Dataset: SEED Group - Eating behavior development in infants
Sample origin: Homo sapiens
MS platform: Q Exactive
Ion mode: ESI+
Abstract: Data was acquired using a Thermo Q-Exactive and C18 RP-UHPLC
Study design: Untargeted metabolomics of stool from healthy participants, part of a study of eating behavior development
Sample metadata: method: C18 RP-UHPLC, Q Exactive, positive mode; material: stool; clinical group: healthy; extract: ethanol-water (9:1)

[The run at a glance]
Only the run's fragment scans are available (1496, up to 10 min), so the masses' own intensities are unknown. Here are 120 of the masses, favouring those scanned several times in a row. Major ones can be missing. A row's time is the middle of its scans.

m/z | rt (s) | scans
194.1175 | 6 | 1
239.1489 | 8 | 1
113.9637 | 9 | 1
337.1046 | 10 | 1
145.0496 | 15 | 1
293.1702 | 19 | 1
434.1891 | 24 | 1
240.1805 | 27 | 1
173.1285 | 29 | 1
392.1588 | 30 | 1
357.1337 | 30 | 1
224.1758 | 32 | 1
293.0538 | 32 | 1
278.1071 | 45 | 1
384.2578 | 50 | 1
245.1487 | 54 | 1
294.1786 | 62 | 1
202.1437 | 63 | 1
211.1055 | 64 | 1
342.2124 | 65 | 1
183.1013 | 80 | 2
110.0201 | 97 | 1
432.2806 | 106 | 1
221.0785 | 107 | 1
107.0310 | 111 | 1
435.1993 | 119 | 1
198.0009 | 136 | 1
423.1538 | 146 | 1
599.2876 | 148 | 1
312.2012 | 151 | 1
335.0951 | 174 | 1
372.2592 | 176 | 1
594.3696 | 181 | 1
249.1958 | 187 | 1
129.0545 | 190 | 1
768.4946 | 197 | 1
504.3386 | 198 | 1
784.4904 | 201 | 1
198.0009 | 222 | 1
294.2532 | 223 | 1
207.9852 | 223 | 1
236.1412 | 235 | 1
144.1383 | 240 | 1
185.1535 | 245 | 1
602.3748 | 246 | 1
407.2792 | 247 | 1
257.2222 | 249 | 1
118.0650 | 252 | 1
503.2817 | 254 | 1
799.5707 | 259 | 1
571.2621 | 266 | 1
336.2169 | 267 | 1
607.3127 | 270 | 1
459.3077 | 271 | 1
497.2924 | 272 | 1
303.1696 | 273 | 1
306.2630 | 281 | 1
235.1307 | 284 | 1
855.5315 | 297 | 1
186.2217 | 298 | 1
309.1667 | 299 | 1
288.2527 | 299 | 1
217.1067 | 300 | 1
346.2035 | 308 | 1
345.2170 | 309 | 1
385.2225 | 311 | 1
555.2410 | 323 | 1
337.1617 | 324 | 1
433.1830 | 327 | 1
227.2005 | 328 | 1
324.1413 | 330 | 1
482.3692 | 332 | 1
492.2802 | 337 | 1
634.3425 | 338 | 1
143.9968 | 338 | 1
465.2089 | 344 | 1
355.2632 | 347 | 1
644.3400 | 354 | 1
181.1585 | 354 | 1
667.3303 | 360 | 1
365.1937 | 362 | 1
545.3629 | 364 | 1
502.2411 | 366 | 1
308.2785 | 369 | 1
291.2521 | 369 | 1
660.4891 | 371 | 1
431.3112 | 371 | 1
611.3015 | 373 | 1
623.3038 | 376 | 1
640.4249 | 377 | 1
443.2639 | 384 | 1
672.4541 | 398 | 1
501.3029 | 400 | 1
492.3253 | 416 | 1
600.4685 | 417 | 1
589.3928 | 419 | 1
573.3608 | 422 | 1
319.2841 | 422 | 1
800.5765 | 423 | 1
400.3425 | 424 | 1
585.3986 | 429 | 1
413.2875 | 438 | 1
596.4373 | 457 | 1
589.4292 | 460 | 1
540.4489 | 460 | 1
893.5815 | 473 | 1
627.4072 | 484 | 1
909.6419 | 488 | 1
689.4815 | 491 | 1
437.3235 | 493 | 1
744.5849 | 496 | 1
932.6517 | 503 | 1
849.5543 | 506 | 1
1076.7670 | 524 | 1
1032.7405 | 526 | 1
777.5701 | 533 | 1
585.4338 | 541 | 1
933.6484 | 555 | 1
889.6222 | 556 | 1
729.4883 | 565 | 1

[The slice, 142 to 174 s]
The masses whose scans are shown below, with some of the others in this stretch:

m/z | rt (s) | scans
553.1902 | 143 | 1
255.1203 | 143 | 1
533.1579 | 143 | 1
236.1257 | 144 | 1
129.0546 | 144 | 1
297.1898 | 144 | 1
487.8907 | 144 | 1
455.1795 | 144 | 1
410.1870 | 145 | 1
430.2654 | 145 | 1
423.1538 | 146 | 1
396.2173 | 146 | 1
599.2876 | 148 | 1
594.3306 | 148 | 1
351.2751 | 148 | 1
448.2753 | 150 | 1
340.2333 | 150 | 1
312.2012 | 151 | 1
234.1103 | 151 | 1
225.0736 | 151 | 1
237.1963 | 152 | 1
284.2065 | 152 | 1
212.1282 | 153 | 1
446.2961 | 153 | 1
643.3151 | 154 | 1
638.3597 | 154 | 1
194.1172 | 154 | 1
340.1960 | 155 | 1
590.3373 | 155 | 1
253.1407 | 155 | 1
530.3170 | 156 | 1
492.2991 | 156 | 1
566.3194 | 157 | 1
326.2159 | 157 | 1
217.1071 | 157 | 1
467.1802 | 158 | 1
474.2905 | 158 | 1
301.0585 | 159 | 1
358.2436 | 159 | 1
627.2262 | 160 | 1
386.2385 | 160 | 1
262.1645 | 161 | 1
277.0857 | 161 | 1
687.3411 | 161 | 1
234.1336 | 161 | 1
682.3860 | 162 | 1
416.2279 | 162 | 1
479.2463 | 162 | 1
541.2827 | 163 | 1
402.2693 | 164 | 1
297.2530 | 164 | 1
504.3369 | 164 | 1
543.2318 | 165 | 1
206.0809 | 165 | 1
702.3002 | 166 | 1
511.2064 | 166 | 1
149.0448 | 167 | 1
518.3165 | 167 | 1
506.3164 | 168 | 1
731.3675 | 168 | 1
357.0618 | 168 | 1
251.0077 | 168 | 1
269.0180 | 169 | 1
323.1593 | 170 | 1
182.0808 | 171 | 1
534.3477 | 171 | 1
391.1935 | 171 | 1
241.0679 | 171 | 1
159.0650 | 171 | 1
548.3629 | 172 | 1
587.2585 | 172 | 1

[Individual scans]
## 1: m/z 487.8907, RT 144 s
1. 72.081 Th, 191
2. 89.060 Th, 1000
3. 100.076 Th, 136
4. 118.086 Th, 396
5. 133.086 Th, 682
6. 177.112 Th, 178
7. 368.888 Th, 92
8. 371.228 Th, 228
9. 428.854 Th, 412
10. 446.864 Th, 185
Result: Reads as inorganic or metal-containing ion. This scan alone may not settle the call.

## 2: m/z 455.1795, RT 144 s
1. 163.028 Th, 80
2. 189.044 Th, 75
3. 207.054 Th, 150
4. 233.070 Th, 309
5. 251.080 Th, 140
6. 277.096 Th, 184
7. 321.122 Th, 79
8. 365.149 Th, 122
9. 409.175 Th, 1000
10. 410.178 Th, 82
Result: Reads as metal adduct ion.

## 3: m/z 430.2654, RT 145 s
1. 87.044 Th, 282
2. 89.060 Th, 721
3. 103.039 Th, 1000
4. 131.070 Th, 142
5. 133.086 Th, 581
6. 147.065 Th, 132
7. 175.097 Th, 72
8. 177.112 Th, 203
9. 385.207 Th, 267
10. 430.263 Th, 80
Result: Tentatively CCOC(=O)COCCOCCOCCOCCOCCOCCOCCO (C18H36O10, [M+NH4]+).
Candidates for C18H36O10 [M+NH4]+, with the chance of each:
- CCOC(=O)COCCOCCOCCOCCOCCOCCOCCO (0.68)
- COC(=O)CCOCCOCCOCCOCCOCCOCCOCCO (0.05)
- something else (0.27)
Annotated peaks:
- 430.263: C18H40NO10+ precursor
- 385.207: C16H33O10+ (C2H7N lost)
- 177.112: C8H17O4+
- 175.097: C8H15O4+
- 147.065: C6H11O4+
- 131.070: C6H11O3+
- 103.039: C4H7O3+
- 89.060: C4H9O2+
- 87.044: C4H7O2+

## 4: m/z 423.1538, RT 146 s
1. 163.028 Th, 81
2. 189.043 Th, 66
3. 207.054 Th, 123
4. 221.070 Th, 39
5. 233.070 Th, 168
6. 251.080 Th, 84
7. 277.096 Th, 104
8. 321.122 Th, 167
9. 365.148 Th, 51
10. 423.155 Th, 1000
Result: Reads as metal adduct ion.

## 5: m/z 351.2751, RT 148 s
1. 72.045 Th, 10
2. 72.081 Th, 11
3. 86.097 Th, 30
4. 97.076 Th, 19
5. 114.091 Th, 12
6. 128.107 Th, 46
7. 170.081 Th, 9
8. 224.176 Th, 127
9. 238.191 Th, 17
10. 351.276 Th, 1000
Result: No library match. Candidate ion formulas, none certain: C19H35N4O2+ 0.26. Fragments with one fitting formula: 128.107 C7H14NO+, 114.091 C6H12NO+, 97.076 C5H9N2+, 86.097 C5H12N+, 72.081 C4H10N+, 72.045 C3H6NO+. Commonly read as 86.097 (leucine or isoleucine immonium), though other structures fit.

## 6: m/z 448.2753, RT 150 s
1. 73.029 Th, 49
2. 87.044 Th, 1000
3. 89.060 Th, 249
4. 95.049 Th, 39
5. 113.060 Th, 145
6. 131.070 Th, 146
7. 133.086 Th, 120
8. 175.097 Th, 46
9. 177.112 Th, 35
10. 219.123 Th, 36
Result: Tentative composition C18H42NO11+.
Annotated peaks:
- 175.097: C8H15O4+
- 131.070: C6H11O3+
- 113.060: C6H9O2+
- 89.060: C4H9O2+
- 87.044: C4H7O2+
- 73.029: C3H5O2+

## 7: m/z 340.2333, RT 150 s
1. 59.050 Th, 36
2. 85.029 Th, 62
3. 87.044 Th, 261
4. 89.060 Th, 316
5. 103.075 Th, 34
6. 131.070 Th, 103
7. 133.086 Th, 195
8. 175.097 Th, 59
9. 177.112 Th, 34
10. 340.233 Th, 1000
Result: Tentative composition C15H34NO7+. This ion alone may not settle the call.
Annotated peaks:
- 340.233: C15H34NO7+ precursor
- 177.112: C8H17O4+
- 175.097: C8H15O4+
- 131.070: C6H11O3+
- 103.075: C5H11O2+
- 89.060: C4H9O2+
- 87.044: C4H7O2+
- 85.029: C4H5O2+
- 59.050: C3H7O+

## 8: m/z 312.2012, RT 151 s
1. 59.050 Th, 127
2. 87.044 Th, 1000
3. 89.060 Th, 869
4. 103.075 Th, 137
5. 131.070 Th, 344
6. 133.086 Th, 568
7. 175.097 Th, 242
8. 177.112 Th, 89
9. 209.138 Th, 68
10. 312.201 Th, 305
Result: Likely formula C13H26O7 ([M+NH4]+, ion C13H30NO7+).
Candidates for C13H26O7 [M+NH4]+, with the chance of each:
- COCCOCCOCCOCCOCCC(=O)OC (0.29)
- OCCOCCOCCOCCOCCOCC1CO1 (0.04)
- COCCOCCOCCOCCOCCOCC=O (0.04)
- something else (0.63)
Annotated peaks:
- 312.201: C13H30NO7+ precursor
- 209.138: C9H21O5+
- 177.112: C8H17O4+
- 131.070: C6H11O3+
- 103.075: C5H11O2+
- 89.060: C4H9O2+
- 87.044: C4H7O2+
- 59.050: C3H7O+

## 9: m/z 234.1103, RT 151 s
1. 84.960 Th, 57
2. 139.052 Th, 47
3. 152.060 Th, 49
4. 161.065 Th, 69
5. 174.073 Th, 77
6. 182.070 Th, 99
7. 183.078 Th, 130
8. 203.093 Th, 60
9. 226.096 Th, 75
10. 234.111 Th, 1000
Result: Ion formula C11H17NNaO3+; adduct and structure open. This ion alone may not settle the call.

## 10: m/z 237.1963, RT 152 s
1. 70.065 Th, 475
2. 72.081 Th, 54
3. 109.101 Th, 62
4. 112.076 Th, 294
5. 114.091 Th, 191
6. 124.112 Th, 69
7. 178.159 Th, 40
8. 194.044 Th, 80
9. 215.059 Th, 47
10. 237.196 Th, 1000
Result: Tentative composition C14H25N2O+.
Annotated peaks:
- 237.196: C14H25N2O+ precursor
- 178.159: C12H20N+ (C2H5NO lost)
- 124.112: C8H14N+
- 114.091: C6H12NO+
- 112.076: C6H10NO+
- 109.101: C8H13+
- 72.081: C4H10N+
- 70.065: C4H8N+

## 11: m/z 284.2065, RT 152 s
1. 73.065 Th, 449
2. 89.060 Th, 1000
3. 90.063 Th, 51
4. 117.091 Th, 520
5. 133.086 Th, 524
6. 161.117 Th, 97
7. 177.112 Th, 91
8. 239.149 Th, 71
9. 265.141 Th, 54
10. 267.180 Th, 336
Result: Tentatively 3,6,9,12,15-Pentaoxaheptadecan-1-ol, CCOCCOCCOCCOCCOCCO (C12H26O6, [M+NH4]+).
Candidates for C12H26O6 [M+NH4]+, with the chance of each:
- 3,6,9,12,15-Pentaoxaheptadecan-1-ol, CCOCCOCCOCCOCCOCCO (0.62)
- something else (0.38)
Annotated peaks:
- 267.180: C12H27O6+ (NH3 lost)
- 239.149: C10H23O6+ (C2H7N lost)
- 117.091: C6H13O2+
- 89.060: C4H9O2+
- 73.065: C4H9O+

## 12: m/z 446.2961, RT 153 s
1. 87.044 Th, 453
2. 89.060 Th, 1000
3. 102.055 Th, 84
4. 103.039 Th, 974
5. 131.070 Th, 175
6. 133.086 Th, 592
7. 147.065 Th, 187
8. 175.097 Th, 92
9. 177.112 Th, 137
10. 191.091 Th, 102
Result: Likely formula C19H40O10 ([M+NH4]+, ion C19H44NO10+).
Annotated peaks:
- 191.091: C8H15O5+
- 177.112: C8H17O4+
- 175.097: C8H15O4+
- 147.065: C6H11O4+
- 131.070: C6H11O3+
- 103.039: C4H7O3+
- 89.060: C4H9O2+
- 87.044: C4H7O2+

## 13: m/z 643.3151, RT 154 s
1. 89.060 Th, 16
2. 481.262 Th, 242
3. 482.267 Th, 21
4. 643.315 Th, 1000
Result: Tentative composition C26H52NaO16+. This scan alone may not settle the call.
Annotated peaks:
- 643.315: C26H52NaO16+ precursor
- 481.262: C20H42NaO11+
- 89.060: C4H9O2+

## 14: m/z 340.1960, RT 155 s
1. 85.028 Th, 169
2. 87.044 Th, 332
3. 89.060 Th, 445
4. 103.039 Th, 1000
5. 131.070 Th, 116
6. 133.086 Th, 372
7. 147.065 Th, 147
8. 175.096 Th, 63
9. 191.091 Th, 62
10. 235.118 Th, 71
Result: Tentatively 1,4,7,10,13,16,19-heptaoxacyclohenicosan-2-one, O=C1COCCOCCOCCOCCOCCOCCO1 (C14H26O8, [M+NH4]+).
Candidates for C14H26O8 [M+NH4]+, with the chance of each:
- 1,4,7,10,13,16,19-heptaoxacyclohenicosan-2-one, O=C1COCCOCCOCCOCCOCCOCCO1 (0.64)
- something else (0.36)
Annotated peaks:
- 235.118: C10H19O6+
- 191.091: C8H15O5+
- 175.096: C8H15O4+
- 147.065: C6H11O4+
- 131.070: C6H11O3+
- 103.039: C4H7O3+
- 89.060: C4H9O2+
- 87.044: C4H7O2+
- 85.028: C4H5O2+

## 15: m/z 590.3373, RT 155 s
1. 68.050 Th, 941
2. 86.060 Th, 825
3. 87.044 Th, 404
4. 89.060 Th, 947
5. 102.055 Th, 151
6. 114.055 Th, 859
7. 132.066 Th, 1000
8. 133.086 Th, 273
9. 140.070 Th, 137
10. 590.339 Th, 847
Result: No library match. Candidate ion formulas, none certain: C25H52NO14+ 0.75. Under C25H52NO14+: fragment formulas: 140.070 C7H10NO2+, 132.066 C5H10NO3+, 114.055 C5H8NO2+, 102.055 C4H8NO2+, 89.060 C4H9O2+, 87.044 C4H7O2+, 86.060 C4H8NO+, 68.050 C4H6N+.

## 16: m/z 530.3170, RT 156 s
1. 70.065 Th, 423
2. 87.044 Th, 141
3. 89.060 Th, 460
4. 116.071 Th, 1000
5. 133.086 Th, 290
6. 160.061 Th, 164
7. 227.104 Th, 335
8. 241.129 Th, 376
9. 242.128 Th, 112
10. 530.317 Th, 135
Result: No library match. Formula: undetermined. Fragments with one fitting formula: 160.061 C6H10NO4+, 116.071 C5H10NO2+, 89.060 C4H9O2+, 87.044 C4H7O2+, 70.065 C4H8N+. Commonly read as 89.060 (polyethylene glycol unit), 70.065 (proline immonium), though other structures fit.

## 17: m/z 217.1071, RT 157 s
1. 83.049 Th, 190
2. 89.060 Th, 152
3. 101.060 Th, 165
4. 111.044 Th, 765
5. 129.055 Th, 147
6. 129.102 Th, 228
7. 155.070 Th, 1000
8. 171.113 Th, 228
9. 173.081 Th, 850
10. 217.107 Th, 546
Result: Level 4: C10H17O5+.
Annotated peaks:
- 217.107: C10H17O5+ precursor
- 173.081: C8H13O4+ (C2H4O lost)
- 155.070: C8H11O3+ (C2H6O2 lost)
- 129.055: C6H9O3+ (C4H8O2 lost)
- 111.044: C6H7O2+
- 101.060: C5H9O2+
- 89.060: C4H9O2+
- 83.049: C5H7O+

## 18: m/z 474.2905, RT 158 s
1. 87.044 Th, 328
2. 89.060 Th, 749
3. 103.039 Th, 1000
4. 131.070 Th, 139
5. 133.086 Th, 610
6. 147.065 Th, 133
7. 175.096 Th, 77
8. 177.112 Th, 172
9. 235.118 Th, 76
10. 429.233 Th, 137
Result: Likely formula C20H40O11 ([M+NH4]+, ion C20H44NO11+).
Candidates for C20H40O11 [M+NH4]+, with the chance of each:
- CCOC(=O)COCCOCCOCCOCCOCCOCCOCCOCCO (in silico) (0.19)
- something else (0.81)
Annotated peaks:
- 429.233: C18H37O11+ (C2H7N lost)
- 235.118: C10H19O6+
- 177.112: C8H17O4+
- 175.096: C8H15O4+
- 147.065: C6H11O4+
- 131.070: C6H11O3+
- 103.039: C4H7O3+
- 89.060: C4H9O2+
- 87.044: C4H7O2+

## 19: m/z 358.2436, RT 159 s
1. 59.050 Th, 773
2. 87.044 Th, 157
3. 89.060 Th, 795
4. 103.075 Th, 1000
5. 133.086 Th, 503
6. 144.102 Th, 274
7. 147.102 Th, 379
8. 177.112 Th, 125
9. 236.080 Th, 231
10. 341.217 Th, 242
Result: Ion formula C15H36NO8+; adduct and structure open.
Annotated peaks:
- 341.217: C15H33O8+ (NH3 lost)
- 177.112: C8H17O4+
- 147.102: C7H15O3+
- 103.075: C5H11O2+
- 89.060: C4H9O2+
- 87.044: C4H7O2+
- 59.050: C3H7O+

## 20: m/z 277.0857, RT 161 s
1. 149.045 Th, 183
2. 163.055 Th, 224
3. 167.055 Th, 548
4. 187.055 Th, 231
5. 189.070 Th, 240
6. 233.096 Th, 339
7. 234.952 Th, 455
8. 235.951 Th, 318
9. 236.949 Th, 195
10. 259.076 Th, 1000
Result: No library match. Formula: undetermined. Mass differences fit H2O to 259.076, CO2 to 233.096.

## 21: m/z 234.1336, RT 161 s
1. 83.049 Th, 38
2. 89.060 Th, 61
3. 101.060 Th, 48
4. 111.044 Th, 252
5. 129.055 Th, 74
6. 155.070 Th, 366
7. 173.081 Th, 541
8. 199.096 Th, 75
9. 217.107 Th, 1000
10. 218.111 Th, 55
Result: Ion formula C10H20NO5+; adduct and structure open.
Annotated peaks:
- 217.107: C10H17O5+ (NH3 lost)
- 199.096: C10H15O4+ (H2O + NH3 lost)
- 173.081: C8H13O4+ (C2H7NO lost)
- 155.070: C8H11O3+
- 129.055: C6H9O3+
- 111.044: C6H7O2+
- 101.060: C5H9O2+
- 89.060: C4H9O2+

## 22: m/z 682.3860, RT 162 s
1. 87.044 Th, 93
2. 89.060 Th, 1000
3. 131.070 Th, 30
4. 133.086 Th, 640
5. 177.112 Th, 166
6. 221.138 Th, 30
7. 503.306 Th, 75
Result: Likely formula C28H56O17 ([M+NH4]+, ion C28H60NO17+).
Candidates for C28H56O17 [M+NH4]+, with the chance of each:
- OCCOCCOCCOCCOCCOCCOCCOCCOCCOCCOCCOC1OC(CO)C(O)C(O)C1O (in silico) (0.16)
- something else (0.84)
Annotated peaks:
- 503.306: C22H47O12+
- 177.112: C8H17O4+
- 89.060: C4H9O2+
- 87.044: C4H7O2+

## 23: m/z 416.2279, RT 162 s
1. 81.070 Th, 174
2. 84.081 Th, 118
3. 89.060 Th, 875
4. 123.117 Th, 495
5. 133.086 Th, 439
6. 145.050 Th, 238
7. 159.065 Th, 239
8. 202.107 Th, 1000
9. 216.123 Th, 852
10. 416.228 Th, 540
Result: Likely formula C20H33NO8 ([M+H]+, ion C20H34NO8+).
Annotated peaks:
- 416.228: C20H34NO8+ precursor
- 216.123: C10H18NO4+
- 202.107: C9H16NO4+
- 159.065: C7H11O4+
- 145.050: C6H9O4+
- 123.117: C9H15+
- 89.060: C4H9O2+
- 84.081: C5H10N+
- 81.070: C6H9+

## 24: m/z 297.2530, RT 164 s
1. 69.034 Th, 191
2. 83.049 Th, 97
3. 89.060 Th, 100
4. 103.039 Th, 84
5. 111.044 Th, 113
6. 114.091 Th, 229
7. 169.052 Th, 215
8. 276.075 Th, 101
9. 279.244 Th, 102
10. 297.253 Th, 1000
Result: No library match. Formula: undetermined. Fragments with one fitting formula: 114.091 C6H12NO+, 111.044 C6H7O2+, 89.060 C4H9O2+, 83.049 C5H7O+, 69.034 C4H5O+. Commonly read as 89.060 (polyethylene glycol unit), though other structures fit.

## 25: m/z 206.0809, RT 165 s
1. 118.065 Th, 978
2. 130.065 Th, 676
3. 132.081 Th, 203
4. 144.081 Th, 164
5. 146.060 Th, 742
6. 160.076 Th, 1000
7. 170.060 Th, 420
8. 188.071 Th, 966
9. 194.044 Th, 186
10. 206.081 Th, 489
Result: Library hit: Indolelactic acid; C11H11NO3; [M+H]+; O=C(O)C(O)Cc1c[nH]c2ccccc12.
Annotated peaks:
- 206.081: C11H12NO3+ precursor
- 188.071: C11H10NO2+ (H2O lost)
- 170.060: C11H8NO+ (2 H2O lost)
- 160.076: C10H10NO+ (CH2O2 lost)
- 146.060: C9H8NO+ (C2H4O2 lost)
- 144.081: C10H10N+ (CH2O3 lost)
- 132.081: C9H10N+ (C2H2O3 lost)
- 130.065: C9H8N+ indolylmethyl (quinolinium)
- 118.065: C8H8N+ (C3H4O3 lost)

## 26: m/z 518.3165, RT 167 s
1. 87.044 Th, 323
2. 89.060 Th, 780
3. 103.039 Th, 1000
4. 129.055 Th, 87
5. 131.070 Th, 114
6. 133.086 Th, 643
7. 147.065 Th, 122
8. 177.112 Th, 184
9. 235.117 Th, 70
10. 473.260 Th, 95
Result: Likely formula C22H44O12 ([M+NH4]+, ion C22H48NO12+).
Candidates for C22H44O12 [M+NH4]+, with the chance of each:
- CCOC(=O)COCCOCCOCCOCCOCCOCCOCCOCCOCCO (in silico) (0.20)
- COC(=O)CCOCCOCCOCCOCCOCCOCCOCCOCCOCCO (0.03)
- something else (0.77)
Annotated peaks:
- 473.260: C20H41O12+ (C2H7N lost)
- 235.117: C10H19O6+
- 177.112: C8H17O4+
- 147.065: C6H11O4+
- 131.070: C6H11O3+
- 129.055: C6H9O3+
- 103.039: C4H7O3+
- 89.060: C4H9O2+
- 87.044: C4H7O2+

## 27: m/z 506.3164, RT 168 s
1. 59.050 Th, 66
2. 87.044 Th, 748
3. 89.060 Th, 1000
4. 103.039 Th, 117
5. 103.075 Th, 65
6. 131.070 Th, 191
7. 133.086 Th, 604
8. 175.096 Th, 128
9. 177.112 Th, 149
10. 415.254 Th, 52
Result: Likely formula C21H44O12 ([M+NH4]+, ion C21H48NO12+).
Annotated peaks:
- 415.254: C18H39O10+ (C3H9NO2 lost)
- 177.112: C8H17O4+
- 175.096: C8H15O4+
- 131.070: C6H11O3+
- 103.075: C5H11O2+
- 103.039: C4H7O3+
- 89.060: C4H9O2+
- 87.044: C4H7O2+
- 59.050: C3H7O+

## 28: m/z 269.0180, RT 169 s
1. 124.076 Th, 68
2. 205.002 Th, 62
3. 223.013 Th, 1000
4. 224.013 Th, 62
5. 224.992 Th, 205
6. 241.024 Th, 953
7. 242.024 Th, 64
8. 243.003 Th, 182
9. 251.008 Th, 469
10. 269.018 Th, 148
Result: Reads as metal adduct ion.

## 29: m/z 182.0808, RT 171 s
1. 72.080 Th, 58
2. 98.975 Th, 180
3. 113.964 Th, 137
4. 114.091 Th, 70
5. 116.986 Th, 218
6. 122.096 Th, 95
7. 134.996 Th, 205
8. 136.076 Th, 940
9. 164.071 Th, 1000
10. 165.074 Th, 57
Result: Likely formula C9H11NO3 ([M+H]+, ion C9H12NO3+).
Annotated peaks:
- 164.071: C9H10NO2+ (H2O lost)
- 136.076: C8H10NO+ (CH2O2 lost)

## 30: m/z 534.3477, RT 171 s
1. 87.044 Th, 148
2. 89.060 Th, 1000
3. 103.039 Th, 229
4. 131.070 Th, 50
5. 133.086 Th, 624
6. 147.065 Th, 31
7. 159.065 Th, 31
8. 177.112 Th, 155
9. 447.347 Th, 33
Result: Likely formula C23H48O12 ([M+NH4]+, ion C23H52NO12+).
Annotated peaks:
- 177.112: C8H17O4+
- 131.070: C6H11O3+
- 103.039: C4H7O3+
- 89.060: C4H9O2+
- 87.044: C4H7O2+

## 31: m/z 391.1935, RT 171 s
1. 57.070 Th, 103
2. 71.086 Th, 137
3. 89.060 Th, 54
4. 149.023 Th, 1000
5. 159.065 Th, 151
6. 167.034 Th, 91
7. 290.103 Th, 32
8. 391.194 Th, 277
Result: Likely formula C16H32O9 ([M+Na]+, ion C16H32NaO9+). This ion alone may not settle the call.
Annotated peaks:
- 391.194: C16H32NaO9+ precursor
- 167.034: C8H7O4+
- 159.065: C7H11O4+
- 149.023: C8H5O3+
- 89.060: C4H9O2+
- 71.086: C5H11+
- 57.070: C4H9+

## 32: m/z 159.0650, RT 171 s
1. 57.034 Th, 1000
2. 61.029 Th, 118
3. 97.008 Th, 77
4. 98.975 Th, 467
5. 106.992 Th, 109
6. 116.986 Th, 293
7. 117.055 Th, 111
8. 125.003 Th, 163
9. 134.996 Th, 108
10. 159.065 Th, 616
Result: Tentative composition C7H11O4+. Possibly formed in the source.
Annotated peaks:
- 159.065: C7H11O4+ precursor
- 117.055: C5H9O3+ (C2H2O lost)
- 61.029: C2H5O2+ (C5H6O2 lost)
- 57.034: C3H5O+

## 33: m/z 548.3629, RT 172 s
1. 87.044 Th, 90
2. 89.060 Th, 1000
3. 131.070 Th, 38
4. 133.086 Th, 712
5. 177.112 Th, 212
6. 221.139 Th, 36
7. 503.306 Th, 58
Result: Likely formula C24H50O12 ([M+NH4]+, ion C24H54NO12+).
Candidates for C24H50O12 [M+NH4]+, with the chance of each:
- CCOCCOCCOCCOCCOCCOCCOCCOCCOCCOCCOCCO (in silico) (0.13)
- something else (0.87)
Annotated peaks:
- 503.306: C22H47O12+ (C2H7N lost)
- 177.112: C8H17O4+
- 89.060: C4H9O2+
- 87.044: C4H7O2+

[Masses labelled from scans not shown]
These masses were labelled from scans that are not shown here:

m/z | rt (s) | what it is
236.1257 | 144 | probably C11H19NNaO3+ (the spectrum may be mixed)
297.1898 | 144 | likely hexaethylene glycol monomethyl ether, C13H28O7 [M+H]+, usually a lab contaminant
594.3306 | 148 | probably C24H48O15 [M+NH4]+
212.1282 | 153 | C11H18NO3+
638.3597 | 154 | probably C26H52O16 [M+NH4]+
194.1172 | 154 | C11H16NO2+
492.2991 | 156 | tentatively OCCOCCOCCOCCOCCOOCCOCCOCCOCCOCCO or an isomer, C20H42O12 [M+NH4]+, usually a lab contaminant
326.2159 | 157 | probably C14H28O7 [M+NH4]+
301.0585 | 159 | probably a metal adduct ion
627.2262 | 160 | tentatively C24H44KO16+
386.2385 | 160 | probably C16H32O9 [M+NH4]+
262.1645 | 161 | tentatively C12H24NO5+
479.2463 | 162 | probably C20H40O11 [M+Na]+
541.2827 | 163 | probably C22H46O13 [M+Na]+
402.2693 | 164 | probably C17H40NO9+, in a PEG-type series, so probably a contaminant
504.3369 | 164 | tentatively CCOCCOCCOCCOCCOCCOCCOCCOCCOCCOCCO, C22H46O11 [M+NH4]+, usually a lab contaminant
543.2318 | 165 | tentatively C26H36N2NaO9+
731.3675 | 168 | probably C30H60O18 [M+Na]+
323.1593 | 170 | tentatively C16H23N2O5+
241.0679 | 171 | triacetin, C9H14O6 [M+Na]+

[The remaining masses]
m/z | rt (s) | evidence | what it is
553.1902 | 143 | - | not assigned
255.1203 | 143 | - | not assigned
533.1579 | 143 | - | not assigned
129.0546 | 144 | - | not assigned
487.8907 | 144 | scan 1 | probably an inorganic or metal-containing ion
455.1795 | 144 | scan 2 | probably a metal adduct ion
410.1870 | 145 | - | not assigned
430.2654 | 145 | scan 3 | tentatively CCOC(=O)COCCOCCOCCOCCOCCOCCOCCO, C18H36O10 [M+NH4]+, usually a lab contaminant
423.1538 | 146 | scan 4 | probably a metal adduct ion
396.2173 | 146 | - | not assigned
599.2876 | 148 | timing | probably [M+Na]+ of the molecule that gives 594.3306 (C24H48O15)
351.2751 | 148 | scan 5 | not assigned
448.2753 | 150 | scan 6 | tentatively C18H42NO11+
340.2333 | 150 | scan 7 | tentatively C15H34NO7+
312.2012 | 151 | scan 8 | probably C13H26O7 [M+NH4]+
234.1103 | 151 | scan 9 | probably C11H17NNaO3+
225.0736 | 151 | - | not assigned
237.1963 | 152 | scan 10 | tentatively C14H25N2O+
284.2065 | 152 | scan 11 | tentatively 3,6,9,12,15-Pentaoxaheptadecan-1-ol, C12H26O6 [M+NH4]+, usually a lab contaminant
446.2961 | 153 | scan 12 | probably C19H40O10 [M+NH4]+, in a PEG-type series, so probably a contaminant
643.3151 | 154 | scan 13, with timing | probably [M+Na]+ of the molecule that gives 638.3597 (C26H52O16)
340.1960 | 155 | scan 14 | tentatively 1,4,7,10,13,16,19-heptaoxacyclohenicosan-2-one, C14H26O8 [M+NH4]+, usually a lab contaminant
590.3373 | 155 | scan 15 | not assigned
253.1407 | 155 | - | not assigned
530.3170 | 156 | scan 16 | not assigned
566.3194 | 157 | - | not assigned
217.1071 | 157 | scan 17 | C10H17O5+
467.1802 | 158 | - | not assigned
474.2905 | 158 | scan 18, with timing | probably [M+NH4]+ of the molecule that gives 479.2463 (C20H40O11)
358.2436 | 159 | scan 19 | C15H36NO8+, in a PEG-type series, so probably a contaminant
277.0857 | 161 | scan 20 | not assigned
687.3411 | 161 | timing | probably [M+Na]+ of the molecule that gives 682.3860 (C28H56O17)
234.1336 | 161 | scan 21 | C10H20NO5+
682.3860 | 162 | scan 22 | probably C28H56O17 [M+NH4]+
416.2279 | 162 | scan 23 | probably C20H33NO8 [M+H]+
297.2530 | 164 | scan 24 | not assigned
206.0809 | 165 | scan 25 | putatively Indolelactic acid, C11H11NO3 [M+H]+
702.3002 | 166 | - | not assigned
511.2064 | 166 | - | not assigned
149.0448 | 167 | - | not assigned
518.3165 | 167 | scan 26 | probably C22H44O12 [M+NH4]+
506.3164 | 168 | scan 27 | probably C21H44O12 [M+NH4]+, in a PEG-type series, so probably a contaminant
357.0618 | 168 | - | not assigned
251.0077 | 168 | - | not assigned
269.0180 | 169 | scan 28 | probably a metal adduct ion
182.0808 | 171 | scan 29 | probably C9H11NO3 [M+H]+
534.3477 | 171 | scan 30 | probably C23H48O12 [M+NH4]+, in a PEG-type series, so probably a contaminant
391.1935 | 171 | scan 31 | probably C16H32O9 [M+Na]+
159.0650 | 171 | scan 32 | tentatively C7H11O4+
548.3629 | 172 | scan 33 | probably C24H50O12 [M+NH4]+, in a PEG-type series, so probably a contaminant
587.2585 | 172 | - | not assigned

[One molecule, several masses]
- At 148 s, 2 masses probably come from one molecule, C24H48O15: 594.3306 [M+NH4]+ and 599.2876 [M+Na]+.
- At 154 s, 2 masses probably come from one molecule, C26H52O16: 638.3597 [M+NH4]+ and 643.3151 [M+Na]+.
- At 162 s, 2 masses probably come from one molecule, C28H56O17: 682.3860 [M+NH4]+ and 687.3411 [M+Na]+.
- At 162 s, 2 masses probably come from one molecule, C20H40O11: 479.2463 [M+Na]+ and 474.2905 [M+NH4]+.